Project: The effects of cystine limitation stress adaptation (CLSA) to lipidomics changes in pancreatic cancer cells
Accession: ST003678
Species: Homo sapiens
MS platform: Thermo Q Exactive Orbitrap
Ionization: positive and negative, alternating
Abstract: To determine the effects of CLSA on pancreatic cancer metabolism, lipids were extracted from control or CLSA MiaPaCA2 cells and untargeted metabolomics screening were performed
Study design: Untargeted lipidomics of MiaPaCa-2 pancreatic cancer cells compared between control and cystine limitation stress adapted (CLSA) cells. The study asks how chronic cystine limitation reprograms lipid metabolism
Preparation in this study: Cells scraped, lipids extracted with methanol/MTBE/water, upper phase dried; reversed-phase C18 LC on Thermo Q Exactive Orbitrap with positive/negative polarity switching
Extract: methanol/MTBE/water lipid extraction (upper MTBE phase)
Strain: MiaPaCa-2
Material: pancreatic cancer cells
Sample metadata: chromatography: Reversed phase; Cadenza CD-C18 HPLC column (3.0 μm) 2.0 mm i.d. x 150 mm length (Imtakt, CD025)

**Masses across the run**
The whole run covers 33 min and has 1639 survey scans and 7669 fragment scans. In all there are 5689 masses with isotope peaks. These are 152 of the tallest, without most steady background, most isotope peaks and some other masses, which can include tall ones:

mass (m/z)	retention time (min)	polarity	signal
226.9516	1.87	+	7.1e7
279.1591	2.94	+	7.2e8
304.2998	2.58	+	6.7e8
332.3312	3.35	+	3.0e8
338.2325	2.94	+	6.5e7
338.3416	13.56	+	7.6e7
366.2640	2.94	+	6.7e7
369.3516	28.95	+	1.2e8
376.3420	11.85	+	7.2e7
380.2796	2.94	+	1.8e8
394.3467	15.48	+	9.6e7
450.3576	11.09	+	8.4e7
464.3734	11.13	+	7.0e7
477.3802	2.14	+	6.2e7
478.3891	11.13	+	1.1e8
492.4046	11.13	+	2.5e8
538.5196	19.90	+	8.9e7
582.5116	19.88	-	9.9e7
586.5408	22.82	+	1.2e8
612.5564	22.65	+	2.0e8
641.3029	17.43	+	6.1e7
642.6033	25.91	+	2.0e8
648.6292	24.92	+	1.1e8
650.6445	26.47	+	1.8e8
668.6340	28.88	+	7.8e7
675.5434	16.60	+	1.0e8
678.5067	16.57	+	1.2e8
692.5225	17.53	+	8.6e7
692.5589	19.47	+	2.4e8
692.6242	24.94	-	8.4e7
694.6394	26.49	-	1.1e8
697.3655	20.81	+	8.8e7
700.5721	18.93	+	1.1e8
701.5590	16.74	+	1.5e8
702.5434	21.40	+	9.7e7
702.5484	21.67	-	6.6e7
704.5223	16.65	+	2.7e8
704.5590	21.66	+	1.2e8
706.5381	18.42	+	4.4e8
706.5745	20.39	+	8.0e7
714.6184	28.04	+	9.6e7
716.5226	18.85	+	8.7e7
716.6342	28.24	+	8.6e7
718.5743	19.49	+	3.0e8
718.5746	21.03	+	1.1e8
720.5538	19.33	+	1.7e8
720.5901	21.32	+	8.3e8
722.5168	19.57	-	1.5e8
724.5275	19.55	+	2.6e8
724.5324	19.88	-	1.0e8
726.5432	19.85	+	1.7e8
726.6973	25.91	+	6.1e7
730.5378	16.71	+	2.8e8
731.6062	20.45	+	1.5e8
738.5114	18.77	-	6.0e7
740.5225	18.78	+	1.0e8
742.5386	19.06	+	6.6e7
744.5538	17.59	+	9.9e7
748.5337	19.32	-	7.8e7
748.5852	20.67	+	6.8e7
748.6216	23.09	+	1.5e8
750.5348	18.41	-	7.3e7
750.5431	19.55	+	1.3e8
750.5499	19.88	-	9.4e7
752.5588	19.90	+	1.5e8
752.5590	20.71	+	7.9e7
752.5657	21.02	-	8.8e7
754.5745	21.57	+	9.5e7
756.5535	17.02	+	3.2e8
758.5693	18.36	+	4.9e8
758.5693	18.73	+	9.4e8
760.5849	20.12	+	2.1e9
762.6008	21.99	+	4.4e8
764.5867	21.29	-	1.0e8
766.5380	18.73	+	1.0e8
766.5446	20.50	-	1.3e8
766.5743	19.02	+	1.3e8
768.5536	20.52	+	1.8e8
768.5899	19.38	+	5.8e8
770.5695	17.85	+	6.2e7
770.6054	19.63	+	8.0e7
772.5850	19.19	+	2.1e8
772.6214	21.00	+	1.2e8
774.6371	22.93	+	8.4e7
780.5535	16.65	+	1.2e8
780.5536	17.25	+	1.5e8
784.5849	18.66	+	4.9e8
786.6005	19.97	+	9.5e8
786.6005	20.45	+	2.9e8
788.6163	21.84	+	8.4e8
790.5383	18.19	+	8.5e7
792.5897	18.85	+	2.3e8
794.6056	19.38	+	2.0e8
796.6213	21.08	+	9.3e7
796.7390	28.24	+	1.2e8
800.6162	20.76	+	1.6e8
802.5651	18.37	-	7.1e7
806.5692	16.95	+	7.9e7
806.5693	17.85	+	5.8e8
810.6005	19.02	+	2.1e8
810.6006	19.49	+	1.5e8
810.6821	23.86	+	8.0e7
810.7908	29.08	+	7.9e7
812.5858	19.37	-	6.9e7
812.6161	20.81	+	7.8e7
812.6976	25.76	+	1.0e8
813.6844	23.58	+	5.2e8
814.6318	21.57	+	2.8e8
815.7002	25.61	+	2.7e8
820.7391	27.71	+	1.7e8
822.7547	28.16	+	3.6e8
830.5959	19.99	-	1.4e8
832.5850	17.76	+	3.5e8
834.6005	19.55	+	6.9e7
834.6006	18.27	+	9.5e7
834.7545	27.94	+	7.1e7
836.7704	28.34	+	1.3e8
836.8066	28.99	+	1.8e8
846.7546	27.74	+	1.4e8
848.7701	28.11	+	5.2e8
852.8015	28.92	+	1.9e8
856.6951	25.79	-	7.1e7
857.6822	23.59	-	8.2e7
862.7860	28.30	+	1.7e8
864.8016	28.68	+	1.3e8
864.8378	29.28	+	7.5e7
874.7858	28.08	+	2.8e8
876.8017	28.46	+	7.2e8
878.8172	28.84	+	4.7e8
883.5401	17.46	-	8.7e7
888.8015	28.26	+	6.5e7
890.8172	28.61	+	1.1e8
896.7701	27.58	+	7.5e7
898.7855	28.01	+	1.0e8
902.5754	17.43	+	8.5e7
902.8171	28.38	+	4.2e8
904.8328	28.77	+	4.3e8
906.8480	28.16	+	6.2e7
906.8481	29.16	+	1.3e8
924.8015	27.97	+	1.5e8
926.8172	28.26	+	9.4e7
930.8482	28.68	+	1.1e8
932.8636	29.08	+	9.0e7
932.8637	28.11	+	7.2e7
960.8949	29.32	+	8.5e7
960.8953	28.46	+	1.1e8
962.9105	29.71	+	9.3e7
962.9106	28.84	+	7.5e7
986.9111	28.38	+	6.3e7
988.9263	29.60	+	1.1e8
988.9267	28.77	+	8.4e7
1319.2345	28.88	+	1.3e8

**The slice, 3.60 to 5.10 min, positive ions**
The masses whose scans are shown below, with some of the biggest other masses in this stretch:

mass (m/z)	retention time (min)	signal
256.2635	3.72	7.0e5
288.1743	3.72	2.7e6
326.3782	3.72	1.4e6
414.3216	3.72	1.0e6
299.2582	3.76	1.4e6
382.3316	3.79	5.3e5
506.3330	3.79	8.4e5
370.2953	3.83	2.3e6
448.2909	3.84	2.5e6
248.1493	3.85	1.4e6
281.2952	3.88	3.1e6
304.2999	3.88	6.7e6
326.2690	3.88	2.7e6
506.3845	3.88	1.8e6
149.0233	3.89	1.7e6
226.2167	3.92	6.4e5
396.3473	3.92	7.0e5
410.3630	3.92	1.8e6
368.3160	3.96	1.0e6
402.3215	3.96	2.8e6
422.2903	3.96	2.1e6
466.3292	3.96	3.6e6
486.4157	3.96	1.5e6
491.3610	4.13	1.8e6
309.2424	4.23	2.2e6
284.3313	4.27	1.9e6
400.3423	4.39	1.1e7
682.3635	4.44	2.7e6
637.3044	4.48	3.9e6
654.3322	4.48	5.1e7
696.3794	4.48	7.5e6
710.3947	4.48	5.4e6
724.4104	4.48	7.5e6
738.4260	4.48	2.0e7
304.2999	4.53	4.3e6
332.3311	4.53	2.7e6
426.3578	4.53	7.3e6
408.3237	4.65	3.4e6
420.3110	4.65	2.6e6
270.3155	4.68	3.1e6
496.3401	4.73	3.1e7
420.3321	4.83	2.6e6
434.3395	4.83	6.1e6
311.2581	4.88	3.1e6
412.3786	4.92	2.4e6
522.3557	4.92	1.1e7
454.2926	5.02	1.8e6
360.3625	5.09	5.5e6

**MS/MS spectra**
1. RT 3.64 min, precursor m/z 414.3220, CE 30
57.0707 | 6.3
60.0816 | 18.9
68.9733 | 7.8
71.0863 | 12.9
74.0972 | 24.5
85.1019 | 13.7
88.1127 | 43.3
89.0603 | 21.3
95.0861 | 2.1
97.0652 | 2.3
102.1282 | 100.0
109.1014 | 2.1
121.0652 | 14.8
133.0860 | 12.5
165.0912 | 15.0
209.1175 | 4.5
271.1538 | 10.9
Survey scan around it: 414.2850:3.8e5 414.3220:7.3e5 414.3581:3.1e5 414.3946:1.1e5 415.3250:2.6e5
The ion is C23H44NO5+. (p = 1.00).
Peaks:
m/z 57.0707 C4H9+
m/z 71.0863 C5H11+
m/z 85.1019 C6H13+
m/z 121.0652 C8H9O+
m/z 165.0912 C10H13O2+
m/z 209.1175 C12H17O3+
m/z 271.1538 C14H23O5+

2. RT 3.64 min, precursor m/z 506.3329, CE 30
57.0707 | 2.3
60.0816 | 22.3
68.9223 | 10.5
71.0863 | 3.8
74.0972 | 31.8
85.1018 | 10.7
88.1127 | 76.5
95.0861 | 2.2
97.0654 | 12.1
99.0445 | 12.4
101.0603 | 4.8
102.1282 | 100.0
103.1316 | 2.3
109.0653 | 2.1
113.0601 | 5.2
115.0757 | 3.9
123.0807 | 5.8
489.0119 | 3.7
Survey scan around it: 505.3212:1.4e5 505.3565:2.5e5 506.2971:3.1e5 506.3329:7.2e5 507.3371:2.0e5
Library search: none. Ranked ion formulas (unconfirmed): C25H48NO9+ 0.83. Under C25H48NO9+: assigned product ions: 123.0807 C8H11O+, 113.0601 C6H9O2+, 101.0603 C5H9O2+, 99.0445 C5H7O2+, 97.0654 C6H9O+, 85.1018 C6H13+.

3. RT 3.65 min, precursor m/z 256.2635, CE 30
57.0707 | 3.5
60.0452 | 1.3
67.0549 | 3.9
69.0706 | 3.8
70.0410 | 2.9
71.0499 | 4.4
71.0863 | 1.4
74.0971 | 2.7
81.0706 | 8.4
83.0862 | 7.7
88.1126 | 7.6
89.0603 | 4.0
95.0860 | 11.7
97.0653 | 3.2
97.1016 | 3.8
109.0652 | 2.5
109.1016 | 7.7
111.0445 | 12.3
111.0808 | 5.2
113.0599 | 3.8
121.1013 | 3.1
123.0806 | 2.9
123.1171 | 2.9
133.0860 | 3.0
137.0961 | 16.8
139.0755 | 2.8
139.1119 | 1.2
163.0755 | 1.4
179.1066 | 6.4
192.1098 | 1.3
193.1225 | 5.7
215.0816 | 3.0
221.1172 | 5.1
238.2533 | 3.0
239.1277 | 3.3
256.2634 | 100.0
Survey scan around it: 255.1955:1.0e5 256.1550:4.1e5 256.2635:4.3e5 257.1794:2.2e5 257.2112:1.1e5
The ion is C16H34NO+. (p = 0.99) The spectrum may be mixed.
Peaks:
m/z 57.0707 C4H9+
m/z 67.0549 C5H7+
m/z 69.0706 C5H9+
m/z 71.0499 C4H7O+
m/z 71.0863 C5H11+
m/z 81.0706 C6H9+
m/z 83.0862 C6H11+
m/z 95.0860 C7H11+
m/z 97.0653 C6H9O+
m/z 97.1016 C7H13+
m/z 109.1016 C8H13+
m/z 111.0808 C7H11O+
m/z 121.1013 C9H13+
m/z 123.1171 C9H15+
m/z 139.1119 C9H15O+
m/z 238.2533 C16H32N+ (H2O lost)
m/z 256.2634 precursor

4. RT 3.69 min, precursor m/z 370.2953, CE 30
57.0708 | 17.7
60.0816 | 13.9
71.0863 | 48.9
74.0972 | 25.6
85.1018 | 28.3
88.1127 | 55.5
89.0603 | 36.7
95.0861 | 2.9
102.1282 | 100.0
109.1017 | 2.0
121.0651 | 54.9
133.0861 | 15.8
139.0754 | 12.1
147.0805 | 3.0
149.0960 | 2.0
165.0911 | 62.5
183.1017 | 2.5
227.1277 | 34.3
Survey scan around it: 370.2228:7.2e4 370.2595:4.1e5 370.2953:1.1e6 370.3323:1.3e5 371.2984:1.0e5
The ion is C21H40NO4+. (p = 1.00).
Peaks:
m/z 57.0708 C4H9+
m/z 71.0863 C5H11+
m/z 85.1018 C6H13+
m/z 121.0651 C8H9O+
m/z 139.0754 C8H11O2+
m/z 165.0911 C10H13O2+
m/z 227.1277 C12H19O4+

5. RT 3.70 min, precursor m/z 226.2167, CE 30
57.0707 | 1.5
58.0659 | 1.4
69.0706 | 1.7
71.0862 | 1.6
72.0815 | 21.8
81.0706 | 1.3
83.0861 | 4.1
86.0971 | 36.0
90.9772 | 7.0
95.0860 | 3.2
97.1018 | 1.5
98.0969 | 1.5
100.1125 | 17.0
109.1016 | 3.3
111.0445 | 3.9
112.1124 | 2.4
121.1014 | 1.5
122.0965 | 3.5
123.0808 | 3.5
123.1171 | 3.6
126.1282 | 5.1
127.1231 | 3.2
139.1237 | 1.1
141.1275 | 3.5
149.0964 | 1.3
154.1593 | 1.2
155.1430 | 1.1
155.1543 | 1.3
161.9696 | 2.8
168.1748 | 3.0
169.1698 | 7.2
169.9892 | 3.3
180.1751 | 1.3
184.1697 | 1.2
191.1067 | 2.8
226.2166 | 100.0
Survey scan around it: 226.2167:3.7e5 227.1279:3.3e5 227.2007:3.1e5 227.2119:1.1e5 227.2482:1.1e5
Ion C14H28NO+, likely [M+H]+ of C14H27NO; structure open. (p = 0.72).
Peaks:
m/z 57.0707 C4H9+
m/z 69.0706 C5H9+
m/z 71.0862 C5H11+
m/z 72.0815 C4H10N+
m/z 83.0861 C6H11+
m/z 86.0971 C5H12N+
m/z 95.0860 C7H11+
m/z 97.1018 C7H13+
m/z 98.0969 C6H12N+
m/z 100.1125 C6H14N+
m/z 109.1016 C8H13+
m/z 112.1124 C7H14N+
m/z 121.1014 C9H13+
m/z 122.0965 C8H12N+
m/z 123.0808 C8H11O+
m/z 123.1171 C9H15+
m/z 126.1282 C8H16N+
m/z 141.1275 C9H17O+ (C5H11N lost)
m/z 168.1748 C11H22N+ (C3H6O lost)
m/z 226.2166 precursor

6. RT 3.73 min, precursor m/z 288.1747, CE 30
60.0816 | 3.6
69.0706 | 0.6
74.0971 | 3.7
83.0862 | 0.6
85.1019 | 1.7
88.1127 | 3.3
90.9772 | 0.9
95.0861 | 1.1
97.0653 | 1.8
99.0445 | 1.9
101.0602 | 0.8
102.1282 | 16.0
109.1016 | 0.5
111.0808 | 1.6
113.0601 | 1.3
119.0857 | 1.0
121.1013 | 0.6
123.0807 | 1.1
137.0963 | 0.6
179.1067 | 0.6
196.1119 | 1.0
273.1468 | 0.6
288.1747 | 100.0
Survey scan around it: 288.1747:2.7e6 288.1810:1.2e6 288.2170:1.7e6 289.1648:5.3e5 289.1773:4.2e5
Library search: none. Ranked ion formulas (unconfirmed): C21H22N+ 0.63; C13H26N3O2S+ 0.37. Under C21H22N+: fragments: 196.1119 C14H14N+, 119.0857 C9H11+, 95.0861 C7H11+, 88.1127 C5H14N+, 85.1019 C6H13+, 74.0971 C4H12N+, 60.0816 C3H10N+. The spectrum may be mixed.

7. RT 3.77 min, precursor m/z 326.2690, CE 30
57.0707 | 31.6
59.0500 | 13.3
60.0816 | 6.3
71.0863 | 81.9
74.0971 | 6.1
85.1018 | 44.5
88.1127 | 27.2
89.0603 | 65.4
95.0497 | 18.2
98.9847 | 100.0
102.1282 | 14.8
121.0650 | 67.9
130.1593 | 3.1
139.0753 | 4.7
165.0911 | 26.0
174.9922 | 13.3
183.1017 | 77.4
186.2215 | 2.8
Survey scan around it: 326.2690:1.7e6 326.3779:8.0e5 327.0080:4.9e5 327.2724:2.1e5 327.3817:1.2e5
The ion is C19H36NO3+. (p = 1.00).
Peaks:
m/z 57.0707 C4H9+
m/z 59.0500 C3H7O+
m/z 71.0863 C5H11+
m/z 85.1018 C6H13+
m/z 95.0497 C6H7O+
m/z 121.0650 C8H9O+
m/z 139.0753 C8H11O2+
m/z 165.0911 C10H13O2+
m/z 183.1017 C10H15O3+

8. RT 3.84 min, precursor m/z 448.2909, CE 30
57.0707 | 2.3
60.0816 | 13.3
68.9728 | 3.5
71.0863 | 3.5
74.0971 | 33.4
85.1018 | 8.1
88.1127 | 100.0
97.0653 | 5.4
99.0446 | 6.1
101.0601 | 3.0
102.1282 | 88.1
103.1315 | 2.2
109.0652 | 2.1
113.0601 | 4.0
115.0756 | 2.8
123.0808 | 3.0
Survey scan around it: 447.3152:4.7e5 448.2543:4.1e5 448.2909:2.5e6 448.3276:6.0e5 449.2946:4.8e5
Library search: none. Ranked ion formulas (unconfirmed): C22H42NO8+ 0.83. Under C22H42NO8+: fragments: 99.0446 C5H7O2+, 97.0653 C6H9O+, 85.1018 C6H13+.

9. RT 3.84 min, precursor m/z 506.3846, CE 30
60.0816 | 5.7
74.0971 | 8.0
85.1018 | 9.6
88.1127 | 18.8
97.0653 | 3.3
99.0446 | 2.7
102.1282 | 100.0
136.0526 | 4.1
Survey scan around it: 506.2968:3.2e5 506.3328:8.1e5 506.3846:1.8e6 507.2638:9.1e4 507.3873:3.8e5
Best ion formula, uncertain: C30H52NO5+. (p = 0.59).
Peaks:
m/z 60.0816 C3H10N+
m/z 74.0971 C4H12N+
m/z 85.1018 C6H13+
m/z 88.1127 C5H14N+
m/z 102.1282 C6H16N+

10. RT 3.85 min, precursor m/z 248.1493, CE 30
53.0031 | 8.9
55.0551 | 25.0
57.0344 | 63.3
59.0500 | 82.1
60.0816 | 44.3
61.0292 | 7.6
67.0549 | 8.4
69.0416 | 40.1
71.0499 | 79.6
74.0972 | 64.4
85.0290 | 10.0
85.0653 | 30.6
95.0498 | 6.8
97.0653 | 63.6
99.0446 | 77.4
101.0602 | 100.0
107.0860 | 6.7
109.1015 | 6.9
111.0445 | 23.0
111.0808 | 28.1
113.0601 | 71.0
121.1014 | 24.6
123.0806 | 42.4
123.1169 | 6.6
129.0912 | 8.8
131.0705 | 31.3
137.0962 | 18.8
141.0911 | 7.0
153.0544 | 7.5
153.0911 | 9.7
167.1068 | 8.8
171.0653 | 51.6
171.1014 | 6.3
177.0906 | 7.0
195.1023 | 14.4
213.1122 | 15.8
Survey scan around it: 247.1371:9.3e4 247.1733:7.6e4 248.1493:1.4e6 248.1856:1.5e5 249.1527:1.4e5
Best ion formula, uncertain: C11H22NO5+. (p = 0.87).
Peaks:
m/z 53.0031 C3HO+
m/z 55.0551 C4H7+
m/z 57.0344 C3H5O+
m/z 59.0500 C3H7O+
m/z 61.0292 C2H5O2+
m/z 67.0549 C5H7+
m/z 71.0499 C4H7O+
m/z 85.0290 C4H5O2+
m/z 85.0653 C5H9O+
m/z 95.0498 C6H7O+
m/z 97.0653 C6H9O+
m/z 99.0446 C5H7O2+
m/z 101.0602 C5H9O2+
m/z 107.0860 C8H11+
m/z 109.1015 C8H13+
m/z 111.0445 C6H7O2+
m/z 111.0808 C7H11O+
m/z 113.0601 C6H9O2+
m/z 121.1014 C9H13+
m/z 123.0806 C8H11O+
m/z 123.1169 C9H15+
m/z 129.0912 C7H13O2+
m/z 131.0705 C6H11O3+
m/z 137.0962 C9H13O+
m/z 141.0911 C8H13O2+
m/z 153.0544 C8H9O3+
m/z 153.0911 C9H13O2+
m/z 167.1068 C10H15O2+
m/z 171.0653 C8H11O4+
m/z 171.1014 C9H15O3+ (C2H7NO2 lost)
m/z 177.0906 C11H13O2+
m/z 195.1023 C11H15O3+ (2 H2O + NH3 lost)
m/z 213.1122 C11H17O4+ (H2O + NH3 lost)

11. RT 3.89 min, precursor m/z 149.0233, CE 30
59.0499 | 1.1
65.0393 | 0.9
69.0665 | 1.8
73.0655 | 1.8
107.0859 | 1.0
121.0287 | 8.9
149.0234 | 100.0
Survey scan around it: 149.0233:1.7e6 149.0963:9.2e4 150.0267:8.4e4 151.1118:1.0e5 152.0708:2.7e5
The ion is C8H5O3+. (p = 1.00).
Peaks:
m/z 65.0393 C5H5+ (C3O3 lost)
m/z 121.0287 C7H5O2+ (CO lost)
m/z 149.0234 precursor

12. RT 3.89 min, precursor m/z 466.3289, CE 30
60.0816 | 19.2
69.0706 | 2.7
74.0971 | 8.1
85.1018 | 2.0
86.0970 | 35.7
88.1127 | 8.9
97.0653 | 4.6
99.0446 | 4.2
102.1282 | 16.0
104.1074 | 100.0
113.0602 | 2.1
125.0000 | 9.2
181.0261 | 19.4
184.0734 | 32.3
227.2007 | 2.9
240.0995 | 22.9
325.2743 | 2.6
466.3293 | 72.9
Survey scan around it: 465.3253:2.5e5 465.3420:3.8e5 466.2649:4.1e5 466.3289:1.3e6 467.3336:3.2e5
Lipid LPC O-15:1 (C23H48NO6P, [M+H]+); chains and positions are not fixed. (p = 0.95).
Peaks:
m/z 60.0816 C3H10N+
m/z 74.0971 C4H12N+
m/z 86.0970 C5H12N+
m/z 88.1127 C5H14N+
m/z 97.0653 C6H9O+
m/z 99.0446 C5H7O2+
m/z 102.1282 C6H16N+
m/z 104.1074 C5H14NO+
m/z 125.0000 C2H6O4P+
m/z 181.0261 C5H10O5P+
m/z 184.0734 C5H15NO4P+
m/z 240.0995 C8H19NO5P+
m/z 466.3293 precursor

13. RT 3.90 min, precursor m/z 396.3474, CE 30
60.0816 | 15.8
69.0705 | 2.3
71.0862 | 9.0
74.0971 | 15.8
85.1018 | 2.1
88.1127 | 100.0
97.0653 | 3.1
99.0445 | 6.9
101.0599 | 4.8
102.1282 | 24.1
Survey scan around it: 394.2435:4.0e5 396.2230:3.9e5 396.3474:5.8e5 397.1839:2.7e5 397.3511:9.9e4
The ion is C24H46NO3+. (p = 0.98).
Peaks:
m/z 60.0816 C3H10N+
m/z 71.0862 C5H11+
m/z 74.0971 C4H12N+
m/z 88.1127 C5H14N+
m/z 99.0445 C5H7O2+
m/z 101.0599 C5H9O2+
m/z 102.1282 C6H16N+

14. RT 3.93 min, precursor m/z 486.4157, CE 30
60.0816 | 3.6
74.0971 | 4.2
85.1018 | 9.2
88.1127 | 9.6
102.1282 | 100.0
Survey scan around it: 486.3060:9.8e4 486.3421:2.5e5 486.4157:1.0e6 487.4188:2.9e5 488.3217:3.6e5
Precursor ion composition C28H56NO5+; no structure assigned.
Peaks:
m/z 74.0971 C4H12N+
m/z 85.1018 C6H13+
m/z 88.1127 C5H14N+
m/z 102.1282 C6H16N+

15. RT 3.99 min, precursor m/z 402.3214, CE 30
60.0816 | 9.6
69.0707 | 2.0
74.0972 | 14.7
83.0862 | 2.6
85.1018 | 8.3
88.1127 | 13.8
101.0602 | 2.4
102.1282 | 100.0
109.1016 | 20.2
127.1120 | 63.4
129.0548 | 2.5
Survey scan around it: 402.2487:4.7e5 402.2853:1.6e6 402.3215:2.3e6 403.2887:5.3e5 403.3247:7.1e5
The ion is C22H44NO5+. (p = 0.92).
Peaks:
m/z 85.1018 C6H13+
m/z 109.1016 C8H13+
m/z 127.1120 C8H15O+

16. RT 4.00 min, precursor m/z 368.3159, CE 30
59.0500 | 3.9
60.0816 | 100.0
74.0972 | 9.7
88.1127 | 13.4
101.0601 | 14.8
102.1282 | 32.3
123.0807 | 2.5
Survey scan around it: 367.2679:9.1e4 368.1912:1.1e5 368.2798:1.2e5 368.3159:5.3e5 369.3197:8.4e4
Best ion formula, uncertain: C22H42NO3+. (p = 0.70).
Peaks:
m/z 60.0816 C3H10N+
m/z 74.0972 C4H12N+
m/z 88.1127 C5H14N+
m/z 101.0601 C5H9O2+
m/z 102.1282 C6H16N+

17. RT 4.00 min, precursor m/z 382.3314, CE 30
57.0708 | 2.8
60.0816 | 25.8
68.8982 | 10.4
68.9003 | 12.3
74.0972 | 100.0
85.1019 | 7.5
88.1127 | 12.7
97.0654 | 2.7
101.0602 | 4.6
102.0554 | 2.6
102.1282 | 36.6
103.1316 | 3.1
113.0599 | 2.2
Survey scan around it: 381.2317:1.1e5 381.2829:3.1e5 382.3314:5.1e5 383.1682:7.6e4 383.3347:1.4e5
The ion is C23H44NO3+. (p = 0.95).
Peaks:
m/z 60.0816 C3H10N+
m/z 74.0972 C4H12N+
m/z 85.1019 C6H13+
m/z 88.1127 C5H14N+
m/z 101.0602 C5H9O2+
m/z 102.1282 C6H16N+

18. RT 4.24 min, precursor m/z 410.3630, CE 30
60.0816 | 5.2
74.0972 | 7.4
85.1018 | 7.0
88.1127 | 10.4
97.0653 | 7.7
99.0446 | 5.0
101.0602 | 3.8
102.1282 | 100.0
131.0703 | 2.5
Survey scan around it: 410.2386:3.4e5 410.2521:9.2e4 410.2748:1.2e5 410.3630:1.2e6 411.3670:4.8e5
The ion is C25H48NO3+. (p = 0.98).
Peaks:
m/z 60.0816 C3H10N+
m/z 74.0972 C4H12N+
m/z 85.1018 C6H13+
m/z 88.1127 C5H14N+
m/z 97.0653 C6H9O+
m/z 99.0446 C5H7O2+
m/z 102.1282 C6H16N+

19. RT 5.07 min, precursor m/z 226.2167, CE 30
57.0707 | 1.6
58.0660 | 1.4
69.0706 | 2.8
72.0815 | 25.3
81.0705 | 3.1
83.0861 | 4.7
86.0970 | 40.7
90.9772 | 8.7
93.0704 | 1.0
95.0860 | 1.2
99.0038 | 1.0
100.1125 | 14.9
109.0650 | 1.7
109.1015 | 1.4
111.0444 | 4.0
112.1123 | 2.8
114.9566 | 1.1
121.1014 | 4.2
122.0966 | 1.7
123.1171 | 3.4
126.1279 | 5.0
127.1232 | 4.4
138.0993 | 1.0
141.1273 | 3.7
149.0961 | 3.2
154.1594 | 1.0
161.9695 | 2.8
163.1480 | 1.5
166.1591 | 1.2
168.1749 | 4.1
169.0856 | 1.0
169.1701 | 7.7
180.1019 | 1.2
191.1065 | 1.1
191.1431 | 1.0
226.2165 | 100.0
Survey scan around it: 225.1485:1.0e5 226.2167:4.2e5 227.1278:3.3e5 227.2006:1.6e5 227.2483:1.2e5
Ion C14H28NO+, likely [M+H]+ of C14H27NO; structure open. (p = 0.72).
Peaks:
m/z 69.0706 C5H9+
m/z 72.0815 C4H10N+
m/z 81.0705 C6H9+
m/z 83.0861 C6H11+
m/z 86.0970 C5H12N+
m/z 100.1125 C6H14N+
m/z 109.0650 C7H9O+
m/z 112.1123 C7H14N+
m/z 121.1014 C9H13+
m/z 122.0966 C8H12N+
m/z 123.1171 C9H15+
m/z 126.1279 C8H16N+
m/z 141.1273 C9H17O+ (C5H11N lost)
m/z 168.1749 C11H22N+ (C3H6O lost)
m/z 226.2165 precursor

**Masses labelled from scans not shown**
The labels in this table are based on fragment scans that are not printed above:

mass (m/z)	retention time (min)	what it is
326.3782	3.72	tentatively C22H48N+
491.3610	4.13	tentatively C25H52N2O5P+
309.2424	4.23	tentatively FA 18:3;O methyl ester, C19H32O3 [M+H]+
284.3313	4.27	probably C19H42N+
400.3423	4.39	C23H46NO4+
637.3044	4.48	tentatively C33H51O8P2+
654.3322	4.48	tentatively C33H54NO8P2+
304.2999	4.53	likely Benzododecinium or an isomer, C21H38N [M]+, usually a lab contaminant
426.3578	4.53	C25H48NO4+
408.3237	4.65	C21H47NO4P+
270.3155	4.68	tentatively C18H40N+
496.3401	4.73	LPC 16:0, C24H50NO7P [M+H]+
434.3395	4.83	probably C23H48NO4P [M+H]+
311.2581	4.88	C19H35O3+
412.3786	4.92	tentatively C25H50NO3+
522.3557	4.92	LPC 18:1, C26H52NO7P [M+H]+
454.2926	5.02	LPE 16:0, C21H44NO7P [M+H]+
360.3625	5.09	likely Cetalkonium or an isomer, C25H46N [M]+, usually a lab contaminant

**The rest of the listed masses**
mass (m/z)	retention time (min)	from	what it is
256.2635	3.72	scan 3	C16H34NO+ (the spectrum may be mixed)
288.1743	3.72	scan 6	unlabelled
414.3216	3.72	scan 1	C23H44NO5+
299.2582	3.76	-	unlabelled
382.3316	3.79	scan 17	C23H44NO3+
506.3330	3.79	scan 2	unlabelled
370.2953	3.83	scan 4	C21H40NO4+
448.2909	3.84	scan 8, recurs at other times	unlabelled (perhaps background, or a peak's tail)
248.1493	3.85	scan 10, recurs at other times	tentatively C11H22NO5+ (perhaps background, or a peak's tail)
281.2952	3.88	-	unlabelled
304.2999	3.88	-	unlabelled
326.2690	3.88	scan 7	C19H36NO3+
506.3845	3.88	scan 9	tentatively C30H52NO5+
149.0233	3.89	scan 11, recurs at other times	C8H5O3+ (perhaps background, or a peak's tail)
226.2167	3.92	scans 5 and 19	probably C14H27NO [M+H]+
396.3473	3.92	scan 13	C24H46NO3+
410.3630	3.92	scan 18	C25H48NO3+
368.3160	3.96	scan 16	tentatively C22H42NO3+
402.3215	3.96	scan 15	C22H44NO5+
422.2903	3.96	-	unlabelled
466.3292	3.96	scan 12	LPC O-15:1, C23H48NO6P [M+H]+
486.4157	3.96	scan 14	C28H56NO5+
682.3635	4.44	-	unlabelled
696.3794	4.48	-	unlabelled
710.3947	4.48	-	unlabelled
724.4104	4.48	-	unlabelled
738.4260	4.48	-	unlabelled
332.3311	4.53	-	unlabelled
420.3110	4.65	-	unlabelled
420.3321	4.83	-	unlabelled